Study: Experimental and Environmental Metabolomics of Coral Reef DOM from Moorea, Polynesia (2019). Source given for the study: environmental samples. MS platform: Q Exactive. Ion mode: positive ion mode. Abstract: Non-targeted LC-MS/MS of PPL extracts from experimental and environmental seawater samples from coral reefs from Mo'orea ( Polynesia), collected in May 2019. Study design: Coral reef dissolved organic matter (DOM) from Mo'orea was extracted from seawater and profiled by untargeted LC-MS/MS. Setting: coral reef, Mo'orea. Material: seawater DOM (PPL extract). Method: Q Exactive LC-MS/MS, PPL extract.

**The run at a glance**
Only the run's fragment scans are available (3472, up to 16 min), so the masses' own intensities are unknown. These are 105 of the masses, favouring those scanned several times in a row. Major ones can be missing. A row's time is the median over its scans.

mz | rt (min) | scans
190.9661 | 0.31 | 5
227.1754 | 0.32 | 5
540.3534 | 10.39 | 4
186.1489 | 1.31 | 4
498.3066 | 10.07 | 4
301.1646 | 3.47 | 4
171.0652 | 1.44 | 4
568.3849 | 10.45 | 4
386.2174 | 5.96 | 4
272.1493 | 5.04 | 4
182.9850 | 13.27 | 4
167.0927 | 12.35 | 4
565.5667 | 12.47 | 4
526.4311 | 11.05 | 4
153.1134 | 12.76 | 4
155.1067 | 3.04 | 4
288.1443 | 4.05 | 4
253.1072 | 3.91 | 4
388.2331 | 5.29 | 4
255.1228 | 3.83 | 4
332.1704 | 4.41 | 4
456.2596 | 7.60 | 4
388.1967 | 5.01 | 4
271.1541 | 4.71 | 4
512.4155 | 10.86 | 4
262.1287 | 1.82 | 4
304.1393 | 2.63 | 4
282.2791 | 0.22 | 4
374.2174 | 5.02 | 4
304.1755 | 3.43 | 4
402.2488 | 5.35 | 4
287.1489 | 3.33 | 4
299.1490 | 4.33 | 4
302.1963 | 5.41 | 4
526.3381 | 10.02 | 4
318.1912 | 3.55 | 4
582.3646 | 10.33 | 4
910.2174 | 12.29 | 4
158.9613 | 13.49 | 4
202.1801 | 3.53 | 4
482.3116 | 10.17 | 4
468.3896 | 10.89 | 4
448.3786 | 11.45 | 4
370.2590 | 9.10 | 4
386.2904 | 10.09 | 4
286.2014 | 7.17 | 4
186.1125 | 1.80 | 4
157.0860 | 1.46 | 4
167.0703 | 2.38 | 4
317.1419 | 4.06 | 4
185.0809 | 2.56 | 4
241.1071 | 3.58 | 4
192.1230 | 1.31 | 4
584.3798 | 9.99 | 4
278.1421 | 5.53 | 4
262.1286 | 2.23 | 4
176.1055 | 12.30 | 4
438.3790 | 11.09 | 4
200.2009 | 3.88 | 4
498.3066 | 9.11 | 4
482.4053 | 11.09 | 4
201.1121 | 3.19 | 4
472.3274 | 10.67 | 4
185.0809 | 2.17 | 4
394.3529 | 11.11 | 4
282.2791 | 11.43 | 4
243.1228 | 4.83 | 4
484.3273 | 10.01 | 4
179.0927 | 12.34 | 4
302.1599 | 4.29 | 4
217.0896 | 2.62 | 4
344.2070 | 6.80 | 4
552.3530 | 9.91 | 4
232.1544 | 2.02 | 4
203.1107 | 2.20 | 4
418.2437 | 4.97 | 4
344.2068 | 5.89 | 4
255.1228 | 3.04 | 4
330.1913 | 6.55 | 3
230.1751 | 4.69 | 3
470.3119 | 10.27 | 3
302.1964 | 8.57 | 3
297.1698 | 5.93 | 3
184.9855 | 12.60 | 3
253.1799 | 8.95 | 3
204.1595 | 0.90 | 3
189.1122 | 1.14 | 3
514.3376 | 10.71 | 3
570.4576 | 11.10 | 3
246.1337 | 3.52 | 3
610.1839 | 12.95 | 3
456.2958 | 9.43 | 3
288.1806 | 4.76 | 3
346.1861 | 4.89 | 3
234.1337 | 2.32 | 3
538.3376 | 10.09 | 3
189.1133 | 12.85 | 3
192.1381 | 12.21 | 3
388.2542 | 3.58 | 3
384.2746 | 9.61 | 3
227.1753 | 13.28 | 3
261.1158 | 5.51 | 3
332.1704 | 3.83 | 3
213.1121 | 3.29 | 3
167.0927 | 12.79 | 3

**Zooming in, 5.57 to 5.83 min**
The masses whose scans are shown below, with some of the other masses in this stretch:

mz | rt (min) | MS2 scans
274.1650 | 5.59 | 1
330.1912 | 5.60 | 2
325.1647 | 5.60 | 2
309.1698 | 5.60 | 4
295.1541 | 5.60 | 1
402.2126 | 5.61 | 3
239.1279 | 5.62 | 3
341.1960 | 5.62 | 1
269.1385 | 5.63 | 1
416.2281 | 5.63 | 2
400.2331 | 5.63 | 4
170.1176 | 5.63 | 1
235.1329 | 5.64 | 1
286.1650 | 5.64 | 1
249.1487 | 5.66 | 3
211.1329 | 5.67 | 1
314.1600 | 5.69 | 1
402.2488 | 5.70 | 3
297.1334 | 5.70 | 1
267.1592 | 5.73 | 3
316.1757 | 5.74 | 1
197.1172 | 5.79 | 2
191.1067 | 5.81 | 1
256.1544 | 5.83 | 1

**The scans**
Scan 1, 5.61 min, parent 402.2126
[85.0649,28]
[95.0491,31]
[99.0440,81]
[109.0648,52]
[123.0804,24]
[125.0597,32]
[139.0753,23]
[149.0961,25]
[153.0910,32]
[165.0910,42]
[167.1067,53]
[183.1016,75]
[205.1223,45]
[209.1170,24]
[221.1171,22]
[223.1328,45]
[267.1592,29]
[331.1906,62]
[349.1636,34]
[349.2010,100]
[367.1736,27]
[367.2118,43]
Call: Ion C19H32NO8+, likely [M+NH4]+ of C19H28O8; structure open. Estimated probability 0.78.
Peaks: 349.1636 C19H25O6+ (loss of 2 H2O + NH3); 267.1592 C15H23O4+; 223.1328 C13H19O3+; 221.1171 C13H17O3+; 209.1170 C12H17O3+; 205.1223 C13H17O2+; 109.0648 C7H9O+; 99.0440 C5H7O2+; 95.0491 C6H7O+; 85.0649 C5H9O+

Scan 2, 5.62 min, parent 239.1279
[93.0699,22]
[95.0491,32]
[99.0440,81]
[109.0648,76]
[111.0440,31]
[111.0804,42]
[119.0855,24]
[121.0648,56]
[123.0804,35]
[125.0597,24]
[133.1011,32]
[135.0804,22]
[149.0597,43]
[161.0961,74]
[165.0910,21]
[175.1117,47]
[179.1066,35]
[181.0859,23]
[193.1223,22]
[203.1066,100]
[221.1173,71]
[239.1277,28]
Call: The ion is C13H19O4+. Estimated probability 1.00.
Peaks: 239.1277 C13H19O4+ (precursor); 221.1173 C13H17O3+ (loss of H2O); 203.1066 C13H15O2+ (loss of 2 H2O); 193.1223 C12H17O2+ (loss of CH2O2); 181.0859 C10H13O3+ (loss of C3H6O); 179.1066 C11H15O2+ (loss of C2H4O2); 175.1117 C12H15O+ (loss of CH2O2 + H2O); 161.0961 C11H13O+ (loss of C2H6O3); 149.0597 C9H9O2+ (loss of C4H10O2); 119.0855 C9H11+; 111.0804 C7H11O+; 111.0440 C6H7O2+; 109.0648 C7H9O+; 99.0440 C5H7O2+; 95.0491 C6H7O+; 93.0699 C7H9+

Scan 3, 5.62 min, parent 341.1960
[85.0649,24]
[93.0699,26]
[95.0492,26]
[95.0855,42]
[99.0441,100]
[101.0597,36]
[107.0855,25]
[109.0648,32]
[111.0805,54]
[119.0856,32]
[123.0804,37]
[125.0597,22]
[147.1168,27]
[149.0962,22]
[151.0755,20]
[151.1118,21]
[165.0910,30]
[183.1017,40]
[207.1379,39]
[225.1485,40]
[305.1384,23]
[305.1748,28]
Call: Best ion formula, uncertain: C18H29O6+. Estimated probability 0.81.
Peaks: 305.1748 C18H25O4+ (loss of 2 H2O); 225.1485 C13H21O3+; 207.1379 C13H19O2+; 151.1118 C10H15O+; 147.1168 C11H15+; 119.0856 C9H11+; 111.0805 C7H11O+; 109.0648 C7H9O+; 107.0855 C8H11+; 101.0597 C5H9O2+; 99.0441 C5H7O2+; 95.0855 C7H11+; 95.0492 C6H7O+; 93.0699 C7H9+; 85.0649 C5H9O+

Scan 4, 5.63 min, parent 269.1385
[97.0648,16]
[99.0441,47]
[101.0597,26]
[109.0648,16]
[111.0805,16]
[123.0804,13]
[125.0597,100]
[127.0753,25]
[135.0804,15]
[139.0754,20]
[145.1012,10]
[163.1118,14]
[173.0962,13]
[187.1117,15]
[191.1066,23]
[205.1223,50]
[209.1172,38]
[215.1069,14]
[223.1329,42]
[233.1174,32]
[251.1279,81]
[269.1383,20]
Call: The ion is C14H21O5+. Estimated probability 0.99.
Peaks: 269.1383 C14H21O5+ (precursor); 251.1279 C14H19O4+ (loss of H2O); 233.1174 C14H17O3+ (loss of 2 H2O); 223.1329 C13H19O3+ (loss of CH2O2); 215.1069 C14H15O2+ (loss of 3 H2O); 209.1172 C12H17O3+ (loss of C2H4O2); 205.1223 C13H17O2+ (loss of CH2O2 + H2O); 191.1066 C12H15O2+ (loss of C2H6O3); 187.1117 C13H15O+; 173.0962 C12H13O+; 163.1118 C11H15O+; 111.0805 C7H11O+; 109.0648 C7H9O+; 101.0597 C5H9O2+; 99.0441 C5H7O2+; 97.0648 C6H9O+

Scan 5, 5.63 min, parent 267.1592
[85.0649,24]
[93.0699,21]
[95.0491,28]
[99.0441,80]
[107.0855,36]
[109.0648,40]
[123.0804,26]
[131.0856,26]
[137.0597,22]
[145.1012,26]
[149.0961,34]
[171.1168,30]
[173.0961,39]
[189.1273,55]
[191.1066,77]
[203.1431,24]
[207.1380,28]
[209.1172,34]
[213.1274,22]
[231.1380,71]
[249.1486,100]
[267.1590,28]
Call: The ion is C15H23O4+. Estimated probability 1.00.
Peaks: 267.1590 C15H23O4+ (precursor); 249.1486 C15H21O3+ (loss of H2O); 231.1380 C15H19O2+ (loss of 2 H2O); 213.1274 C15H17O+ (loss of 3 H2O); 209.1172 C12H17O3+ (loss of C3H6O); 207.1380 C13H19O2+ (loss of C2H4O2); 203.1431 C14H19O+ (loss of CH2O2 + H2O); 191.1066 C12H15O2+ (loss of C3H8O2); 189.1273 C13H17O+ (loss of C2H6O3); 173.0961 C12H13O+; 171.1168 C13H15+; 137.0597 C8H9O2+; 131.0856 C10H11+; 109.0648 C7H9O+; 107.0855 C8H11+; 99.0441 C5H7O2+; 95.0491 C6H7O+; 93.0699 C7H9+; 85.0649 C5H9O+

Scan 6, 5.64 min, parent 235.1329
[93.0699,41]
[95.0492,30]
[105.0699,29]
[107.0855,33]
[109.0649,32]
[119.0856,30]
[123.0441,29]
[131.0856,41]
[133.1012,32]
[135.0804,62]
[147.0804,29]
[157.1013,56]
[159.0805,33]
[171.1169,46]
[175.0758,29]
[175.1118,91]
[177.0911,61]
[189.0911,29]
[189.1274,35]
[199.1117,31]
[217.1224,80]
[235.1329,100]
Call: Level 3: related to the [M+H-2H2O]+ ion of Dihydroartemisinin, CC1CCC2C(C)C(O)OC3OC4(C)CCC1C32OO4, with -CH2 (-14.0157 Da). That gives C14H19O3+. The scaffold is a hypothesis.
Peaks: 235.1329 C14H19O3+ (precursor); 217.1224 C14H17O2+ (loss of H2O); 199.1117 C14H15O+ (loss of 2 H2O); 189.1274 C13H17O+ (loss of CH2O2); 177.0911 C11H13O2+ (loss of C3H6O); 175.1118 C12H15O+ (loss of C2H4O2); 171.1169 C13H15+ (loss of CH2O2 + H2O); 159.0805 C11H11O+ (loss of C3H8O2); 157.1013 C12H13+ (loss of C2H6O3); 147.0804 C10H11O+ (loss of C4H8O2); 131.0856 C10H11+; 123.0441 C7H7O2+; 119.0856 C9H11+; 109.0649 C7H9O+; 107.0855 C8H11+; 105.0699 C8H9+; 95.0492 C6H7O+; 93.0699 C7H9+

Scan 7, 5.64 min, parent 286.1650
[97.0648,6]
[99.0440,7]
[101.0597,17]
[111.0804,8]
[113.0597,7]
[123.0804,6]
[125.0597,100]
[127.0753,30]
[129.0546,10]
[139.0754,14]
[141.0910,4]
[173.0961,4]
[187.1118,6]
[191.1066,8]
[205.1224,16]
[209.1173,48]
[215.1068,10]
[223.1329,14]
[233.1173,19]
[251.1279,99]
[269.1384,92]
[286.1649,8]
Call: Ion C14H24NO5+, likely [M+NH4]+ of C14H20O5; structure open. Estimated probability 0.99.
Candidates for C14H20O5 [M+NH4]+, with the chance of each: CC1(C2CCC(C3(C)CCC(=O)O3)O2)CCC(=O)O1 0.47; none of these 0.53
Peaks: 286.1649 C14H24NO5+ (precursor); 269.1384 C14H21O5+ (loss of NH3); 251.1279 C14H19O4+ (loss of H2O + NH3); 233.1173 C14H17O3+ (loss of 2 H2O + NH3); 223.1329 C13H19O3+ (loss of CH5NO2); 215.1068 C14H15O2+; 209.1173 C12H17O3+ (loss of C2H7NO2); 205.1224 C13H17O2+; 191.1066 C12H15O2+; 187.1118 C13H15O+; 173.0961 C12H13O+; 141.0910 C8H13O2+; 129.0546 C6H9O3+; 113.0597 C6H9O2+; 111.0804 C7H11O+; 101.0597 C5H9O2+; 99.0440 C5H7O2+; 97.0648 C6H9O+

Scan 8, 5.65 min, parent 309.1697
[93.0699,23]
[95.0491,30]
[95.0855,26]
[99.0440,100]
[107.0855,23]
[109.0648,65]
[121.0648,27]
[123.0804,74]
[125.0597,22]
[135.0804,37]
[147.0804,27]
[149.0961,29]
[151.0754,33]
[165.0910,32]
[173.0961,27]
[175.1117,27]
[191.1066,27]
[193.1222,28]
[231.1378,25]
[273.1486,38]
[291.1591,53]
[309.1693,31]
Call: The ion is C17H25O5+. Estimated probability 1.00.
Peaks: 309.1693 C17H25O5+ (precursor); 291.1591 C17H23O4+ (loss of H2O); 273.1486 C17H21O3+ (loss of 2 H2O); 231.1378 C15H19O2+ (loss of C2H6O3); 193.1222 C12H17O2+; 191.1066 C12H15O2+; 175.1117 C12H15O+; 173.0961 C12H13O+; 147.0804 C10H11O+; 109.0648 C7H9O+; 107.0855 C8H11+; 99.0440 C5H7O2+; 95.0855 C7H11+; 95.0491 C6H7O+; 93.0699 C7H9+

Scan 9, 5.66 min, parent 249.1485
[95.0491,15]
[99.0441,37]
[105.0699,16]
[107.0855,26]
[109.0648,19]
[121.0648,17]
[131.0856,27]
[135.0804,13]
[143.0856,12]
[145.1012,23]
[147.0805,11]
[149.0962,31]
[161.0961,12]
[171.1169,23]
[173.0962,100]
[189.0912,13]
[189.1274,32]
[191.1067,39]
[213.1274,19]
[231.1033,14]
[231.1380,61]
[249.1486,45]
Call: The ion is C15H21O3+. A better scan would help confirm this. Estimated probability 0.98.
Peaks: 249.1486 C15H21O3+ (precursor); 231.1380 C15H19O2+ (loss of H2O); 213.1274 C15H17O+ (loss of 2 H2O); 191.1067 C12H15O2+ (loss of C3H6O); 189.1274 C13H17O+ (loss of C2H4O2); 189.0912 C12H13O2+ (loss of C3H8O); 173.0962 C12H13O+ (loss of C3H8O2); 171.1169 C13H15+ (loss of C2H6O3); 161.0961 C11H13O+ (loss of C4H8O2); 147.0805 C10H11O+; 143.0856 C11H11+; 131.0856 C10H11+; 109.0648 C7H9O+; 107.0855 C8H11+; 105.0699 C8H9+; 99.0441 C5H7O2+; 95.0491 C6H7O+

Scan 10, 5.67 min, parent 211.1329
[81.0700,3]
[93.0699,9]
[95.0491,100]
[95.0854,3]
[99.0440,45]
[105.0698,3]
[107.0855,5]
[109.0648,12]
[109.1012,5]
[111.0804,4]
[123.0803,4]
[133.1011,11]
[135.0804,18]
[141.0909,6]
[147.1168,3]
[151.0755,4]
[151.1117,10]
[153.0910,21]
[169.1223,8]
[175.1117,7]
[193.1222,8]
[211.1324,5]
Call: The ion is C12H19O3+. Estimated probability 1.00.
Peaks: 211.1324 C12H19O3+ (precursor); 193.1222 C12H17O2+ (loss of H2O); 175.1117 C12H15O+ (loss of 2 H2O); 169.1223 C10H17O2+ (loss of C2H2O); 151.1117 C10H15O+ (loss of C2H4O2); 141.0909 C8H13O2+ (loss of C4H6O); 111.0804 C7H11O+; 109.1012 C8H13+; 109.0648 C7H9O+; 107.0855 C8H11+; 99.0440 C5H7O2+; 95.0491 C6H7O+; 93.0699 C7H9+

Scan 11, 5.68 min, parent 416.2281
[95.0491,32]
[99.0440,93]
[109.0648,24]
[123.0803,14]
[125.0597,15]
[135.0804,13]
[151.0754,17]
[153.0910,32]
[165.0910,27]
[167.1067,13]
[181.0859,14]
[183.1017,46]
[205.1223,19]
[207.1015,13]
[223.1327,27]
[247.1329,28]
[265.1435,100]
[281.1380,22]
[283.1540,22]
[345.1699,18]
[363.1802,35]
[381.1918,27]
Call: Ion C20H34NO8+, likely [M+NH4]+ of C20H30O8; structure open. Estimated probability 0.97.
Peaks: 381.1918 C20H29O7+ (loss of H2O + NH3); 363.1802 C20H27O6+ (loss of 2 H2O + NH3); 345.1699 C20H25O5+; 283.1540 C15H23O5+; 281.1380 C15H21O5+; 265.1435 C15H21O4+; 223.1327 C13H19O3+; 207.1015 C12H15O3+; 205.1223 C13H17O2+; 181.0859 C10H13O3+; 109.0648 C7H9O+; 99.0440 C5H7O2+; 95.0491 C6H7O+

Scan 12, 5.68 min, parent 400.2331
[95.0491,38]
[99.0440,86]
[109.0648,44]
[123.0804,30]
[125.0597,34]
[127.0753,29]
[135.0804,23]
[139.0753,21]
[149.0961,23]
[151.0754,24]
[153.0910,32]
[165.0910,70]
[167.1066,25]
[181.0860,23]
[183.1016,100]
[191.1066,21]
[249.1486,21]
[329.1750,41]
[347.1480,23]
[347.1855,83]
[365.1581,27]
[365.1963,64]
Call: Ion C20H34NO7+, likely [M+NH4]+ of C20H30O7; structure open. Estimated probability 0.96.
Peaks: 365.1963 C20H29O6+ (loss of H2O + NH3); 347.1855 C20H27O5+ (loss of 2 H2O + NH3); 329.1750 C20H25O4+; 249.1486 C15H21O3+; 191.1066 C12H15O2+; 181.0860 C10H13O3+; 109.0648 C7H9O+; 99.0440 C5H7O2+; 95.0491 C6H7O+

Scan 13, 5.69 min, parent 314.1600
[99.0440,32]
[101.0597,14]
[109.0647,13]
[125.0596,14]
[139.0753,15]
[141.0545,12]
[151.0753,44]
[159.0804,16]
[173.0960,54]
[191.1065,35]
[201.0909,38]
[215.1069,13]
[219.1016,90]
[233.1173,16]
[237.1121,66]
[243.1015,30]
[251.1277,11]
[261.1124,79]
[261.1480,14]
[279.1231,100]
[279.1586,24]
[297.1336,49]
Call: Level 3: related to the [M+NH4]+ ion of a known compound, C=C1C(=O)OC2C1CCC(C)C1(CCC(=O)O1)C2(C)O, with +O (+15.9949 Da). Likely C15H20O6, observed as [M+NH4]+. Treat the relationship as a lead only.
Peaks: 297.1336 C15H21O6+ (loss of NH3); 279.1231 C15H19O5+ (loss of H2O + NH3); 261.1124 C15H17O4+ (loss of 2 H2O + NH3); 251.1277 C14H19O4+ (loss of CH5NO2); 243.1015 C15H15O3+; 237.1121 C13H17O4+ (loss of C2H7NO2); 233.1173 C14H17O3+; 219.1016 C13H15O3+; 215.1069 C14H15O2+; 201.0909 C13H13O2+; 191.1065 C12H15O2+; 173.0960 C12H13O+; 159.0804 C11H11O+; 141.0545 C7H9O3+; 109.0647 C7H9O+; 99.0440 C5H7O2+

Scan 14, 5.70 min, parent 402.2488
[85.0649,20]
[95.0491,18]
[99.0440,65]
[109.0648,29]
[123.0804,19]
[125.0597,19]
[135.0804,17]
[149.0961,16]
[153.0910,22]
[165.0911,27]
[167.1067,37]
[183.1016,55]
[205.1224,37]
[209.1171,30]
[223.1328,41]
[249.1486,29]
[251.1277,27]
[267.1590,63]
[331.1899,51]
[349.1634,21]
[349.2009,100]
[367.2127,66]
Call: Ion C20H36NO7+, likely [M+NH4]+ of C20H32O7; structure open. Estimated probability 0.90.
Peaks: 367.2127 C20H31O6+ (loss of H2O + NH3); 349.2009 C20H29O5+ (loss of 2 H2O + NH3); 331.1899 C20H27O4+; 267.1590 C15H23O4+; 223.1328 C13H19O3+; 209.1171 C12H17O3+; 205.1224 C13H17O2+; 109.0648 C7H9O+; 99.0440 C5H7O2+; 95.0491 C6H7O+; 85.0649 C5H9O+

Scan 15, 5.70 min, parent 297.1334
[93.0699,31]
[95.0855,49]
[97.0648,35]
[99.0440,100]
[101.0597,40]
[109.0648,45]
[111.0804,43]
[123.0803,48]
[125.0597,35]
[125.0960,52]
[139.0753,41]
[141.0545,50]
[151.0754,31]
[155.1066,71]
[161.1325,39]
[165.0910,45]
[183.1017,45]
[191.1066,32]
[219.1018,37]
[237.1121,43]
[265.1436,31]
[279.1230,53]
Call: Comes out with scan 13, and the two masses fit one molecule, C15H20O6, as [M+NH4]+ there and [M+H]+ here. That would make the ion C15H21O6+.
Peaks: 279.1230 C15H19O5+ (loss of H2O); 237.1121 C13H17O4+ (loss of C2H4O2); 219.1018 C13H15O3+ (loss of C2H6O3); 191.1066 C12H15O2+; 161.1325 C12H17+; 155.1066 C9H15O2+; 141.0545 C7H9O3+; 111.0804 C7H11O+; 109.0648 C7H9O+; 101.0597 C5H9O2+; 99.0440 C5H7O2+; 97.0648 C6H9O+; 95.0855 C7H11+; 93.0699 C7H9+

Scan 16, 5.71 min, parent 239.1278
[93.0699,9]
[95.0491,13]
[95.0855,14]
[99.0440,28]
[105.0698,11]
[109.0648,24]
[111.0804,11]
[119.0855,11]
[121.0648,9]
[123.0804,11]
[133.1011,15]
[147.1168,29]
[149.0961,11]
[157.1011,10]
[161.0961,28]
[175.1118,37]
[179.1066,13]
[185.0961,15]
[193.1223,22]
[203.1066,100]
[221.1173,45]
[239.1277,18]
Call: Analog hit: artemisinin | CC1CCC2C(C)C(=O)OC3OC4(C)CCC1C32OO4 | [M+H-H2O]+ | delta -26.0157 | -C2H2. Ion formula C13H19O4+. The link is tentative.
Peaks: 239.1277 C13H19O4+ (precursor); 221.1173 C13H17O3+ (loss of H2O); 203.1066 C13H15O2+ (loss of 2 H2O); 193.1223 C12H17O2+ (loss of CH2O2); 185.0961 C13H13O+ (loss of 3 H2O); 179.1066 C11H15O2+ (loss of C2H4O2); 175.1118 C12H15O+ (loss of CH2O2 + H2O); 161.0961 C11H13O+ (loss of C2H6O3); 157.1011 C12H13+; 147.1168 C11H15+ (loss of C2H4O4); 119.0855 C9H11+; 109.0648 C7H9O+; 105.0698 C8H9+; 99.0440 C5H7O2+; 95.0855 C7H11+; 95.0491 C6H7O+; 93.0699 C7H9+

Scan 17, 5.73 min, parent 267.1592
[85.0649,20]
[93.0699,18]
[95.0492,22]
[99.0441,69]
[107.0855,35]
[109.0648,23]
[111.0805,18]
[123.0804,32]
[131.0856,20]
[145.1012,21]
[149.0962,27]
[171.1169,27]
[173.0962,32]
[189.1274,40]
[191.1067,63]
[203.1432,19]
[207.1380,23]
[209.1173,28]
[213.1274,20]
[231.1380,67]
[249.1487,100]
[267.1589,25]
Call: The ion is C15H23O4+. Estimated probability 1.00.
Peaks: 267.1589 C15H23O4+ (precursor); 249.1487 C15H21O3+ (loss of H2O); 231.1380 C15H19O2+ (loss of 2 H2O); 213.1274 C15H17O+ (loss of 3 H2O); 209.1173 C12H17O3+ (loss of C3H6O); 207.1380 C13H19O2+ (loss of C2H4O2); 203.1432 C14H19O+ (loss of CH2O2 + H2O); 191.1067 C12H15O2+ (loss of C3H8O2); 189.1274 C13H17O+ (loss of C2H6O3); 173.0962 C12H13O+; 171.1169 C13H15+; 131.0856 C10H11+; 111.0805 C7H11O+; 109.0648 C7H9O+; 107.0855 C8H11+; 99.0441 C5H7O2+; 95.0492 C6H7O+; 93.0699 C7H9+; 85.0649 C5H9O+

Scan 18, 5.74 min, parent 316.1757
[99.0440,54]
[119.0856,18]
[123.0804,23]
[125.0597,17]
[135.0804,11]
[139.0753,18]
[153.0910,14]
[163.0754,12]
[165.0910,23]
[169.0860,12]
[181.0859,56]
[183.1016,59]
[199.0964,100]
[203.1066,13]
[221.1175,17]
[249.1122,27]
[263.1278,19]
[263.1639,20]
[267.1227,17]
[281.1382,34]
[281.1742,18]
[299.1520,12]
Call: Ion C15H26NO6+, likely [M+NH4]+ of C15H22O6; structure open. Estimated probability 0.99.
Peaks: 281.1382 C15H21O5+ (loss of H2O + NH3); 267.1227 C14H19O5+; 263.1278 C15H19O4+ (loss of 2 H2O + NH3); 249.1122 C14H17O4+; 221.1175 C13H17O3+; 203.1066 C13H15O2+; 199.0964 C10H15O4+; 181.0859 C10H13O3+; 169.0860 C9H13O3+; 163.0754 C10H11O2+; 119.0856 C9H11+; 99.0440 C5H7O2+

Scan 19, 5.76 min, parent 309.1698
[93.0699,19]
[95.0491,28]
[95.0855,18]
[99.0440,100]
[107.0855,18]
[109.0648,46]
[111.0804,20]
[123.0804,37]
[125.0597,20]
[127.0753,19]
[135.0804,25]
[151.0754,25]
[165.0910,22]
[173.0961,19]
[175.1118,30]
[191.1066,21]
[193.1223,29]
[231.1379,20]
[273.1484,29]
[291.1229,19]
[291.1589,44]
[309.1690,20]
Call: The ion is C17H25O5+. Estimated probability 1.00.
Peaks: 309.1690 C17H25O5+ (precursor); 291.1589 C17H23O4+ (loss of H2O); 273.1484 C17H21O3+ (loss of 2 H2O); 231.1379 C15H19O2+ (loss of C2H6O3); 193.1223 C12H17O2+; 191.1066 C12H15O2+; 175.1118 C12H15O+; 173.0961 C12H13O+; 111.0804 C7H11O+; 109.0648 C7H9O+; 107.0855 C8H11+; 99.0440 C5H7O2+; 95.0855 C7H11+; 95.0491 C6H7O+; 93.0699 C7H9+

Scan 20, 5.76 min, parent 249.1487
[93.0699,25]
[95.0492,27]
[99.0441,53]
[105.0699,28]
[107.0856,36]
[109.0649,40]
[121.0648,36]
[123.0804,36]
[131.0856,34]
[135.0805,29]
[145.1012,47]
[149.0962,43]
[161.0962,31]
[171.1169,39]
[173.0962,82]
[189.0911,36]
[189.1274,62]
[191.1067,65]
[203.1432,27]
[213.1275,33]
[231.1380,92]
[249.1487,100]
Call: The ion is C15H21O3+. Estimated probability 1.00.
Peaks: 249.1487 C15H21O3+ (precursor); 231.1380 C15H19O2+ (loss of H2O); 213.1275 C15H17O+ (loss of 2 H2O); 203.1432 C14H19O+ (loss of CH2O2); 191.1067 C12H15O2+ (loss of C3H6O); 189.1274 C13H17O+ (loss of C2H4O2); 189.0911 C12H13O2+ (loss of C3H8O); 173.0962 C12H13O+ (loss of C3H8O2); 171.1169 C13H15+ (loss of C2H6O3); 161.0962 C11H13O+ (loss of C4H8O2); 131.0856 C10H11+; 109.0649 C7H9O+; 107.0856 C8H11+; 105.0699 C8H9+; 99.0441 C5H7O2+; 95.0492 C6H7O+; 93.0699 C7H9+

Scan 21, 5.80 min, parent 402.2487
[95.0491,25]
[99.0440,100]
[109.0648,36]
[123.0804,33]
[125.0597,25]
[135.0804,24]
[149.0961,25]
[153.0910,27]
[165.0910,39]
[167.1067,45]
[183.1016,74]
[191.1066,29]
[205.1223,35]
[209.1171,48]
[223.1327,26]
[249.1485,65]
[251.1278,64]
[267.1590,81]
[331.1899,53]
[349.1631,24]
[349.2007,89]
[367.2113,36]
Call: Ion C20H36NO7+, likely [M+NH4]+ of C20H32O7; structure open. Estimated probability 0.84.
Peaks: 367.2113 C20H31O6+ (loss of H2O + NH3); 349.2007 C20H29O5+ (loss of 2 H2O + NH3); 331.1899 C20H27O4+; 267.1590 C15H23O4+; 223.1327 C13H19O3+; 209.1171 C12H17O3+; 205.1223 C13H17O2+; 191.1066 C12H15O2+; 109.0648 C7H9O+; 99.0440 C5H7O2+; 95.0491 C6H7O+

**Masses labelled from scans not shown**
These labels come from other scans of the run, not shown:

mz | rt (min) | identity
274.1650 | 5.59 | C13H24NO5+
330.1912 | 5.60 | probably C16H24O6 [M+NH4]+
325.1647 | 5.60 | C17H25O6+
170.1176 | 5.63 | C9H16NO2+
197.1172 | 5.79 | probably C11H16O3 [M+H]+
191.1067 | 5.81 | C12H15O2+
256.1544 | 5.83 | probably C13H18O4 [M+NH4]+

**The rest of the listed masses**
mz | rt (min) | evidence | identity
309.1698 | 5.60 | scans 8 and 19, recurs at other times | C17H25O5+ (perhaps background, or a peak's tail)
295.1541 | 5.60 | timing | probably [M+H-H2O]+ of the molecule that gives 330.1912 (C16H24O6)
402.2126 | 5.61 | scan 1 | probably C19H28O8 [M+NH4]+
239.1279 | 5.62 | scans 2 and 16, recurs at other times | C13H19O4+ (perhaps background, or a peak's tail)
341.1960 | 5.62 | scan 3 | tentatively C18H29O6+
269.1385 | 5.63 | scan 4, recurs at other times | C14H21O5+ (perhaps background, or a peak's tail)
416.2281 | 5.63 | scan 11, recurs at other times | probably C20H30O8 [M+NH4]+ (perhaps background, or a peak's tail)
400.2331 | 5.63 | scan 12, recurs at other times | probably C20H30O7 [M+NH4]+ (perhaps background, or a peak's tail)
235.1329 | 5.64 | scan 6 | C14H19O3+
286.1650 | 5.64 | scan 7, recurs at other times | probably C14H20O5 [M+NH4]+ (perhaps background, or a peak's tail)
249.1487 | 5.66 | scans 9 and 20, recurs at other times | probably C15H21O3+ (perhaps background, or a peak's tail)
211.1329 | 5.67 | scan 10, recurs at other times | C12H19O3+ (perhaps background, or a peak's tail)
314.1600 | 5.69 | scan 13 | probably C15H20O6 [M+NH4]+
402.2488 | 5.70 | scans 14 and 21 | probably C20H32O7 [M+NH4]+
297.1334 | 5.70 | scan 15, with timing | probably [M+H]+ of the molecule that gives 314.1600 (C15H20O6)
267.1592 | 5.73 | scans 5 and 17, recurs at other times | C15H23O4+ (perhaps background, or a peak's tail)
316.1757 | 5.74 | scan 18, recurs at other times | probably C15H22O6 [M+NH4]+ (perhaps background, or a peak's tail)

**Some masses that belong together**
- At 5.60 min, 2 masses probably come from one molecule, C16H24O6: 330.1912 [M+NH4]+ and 295.1541 [M+H-H2O]+.
- At 5.69 min, 2 masses probably come from one molecule, C15H20O6: 314.1600 [M+NH4]+ and 297.1334 [M+H]+.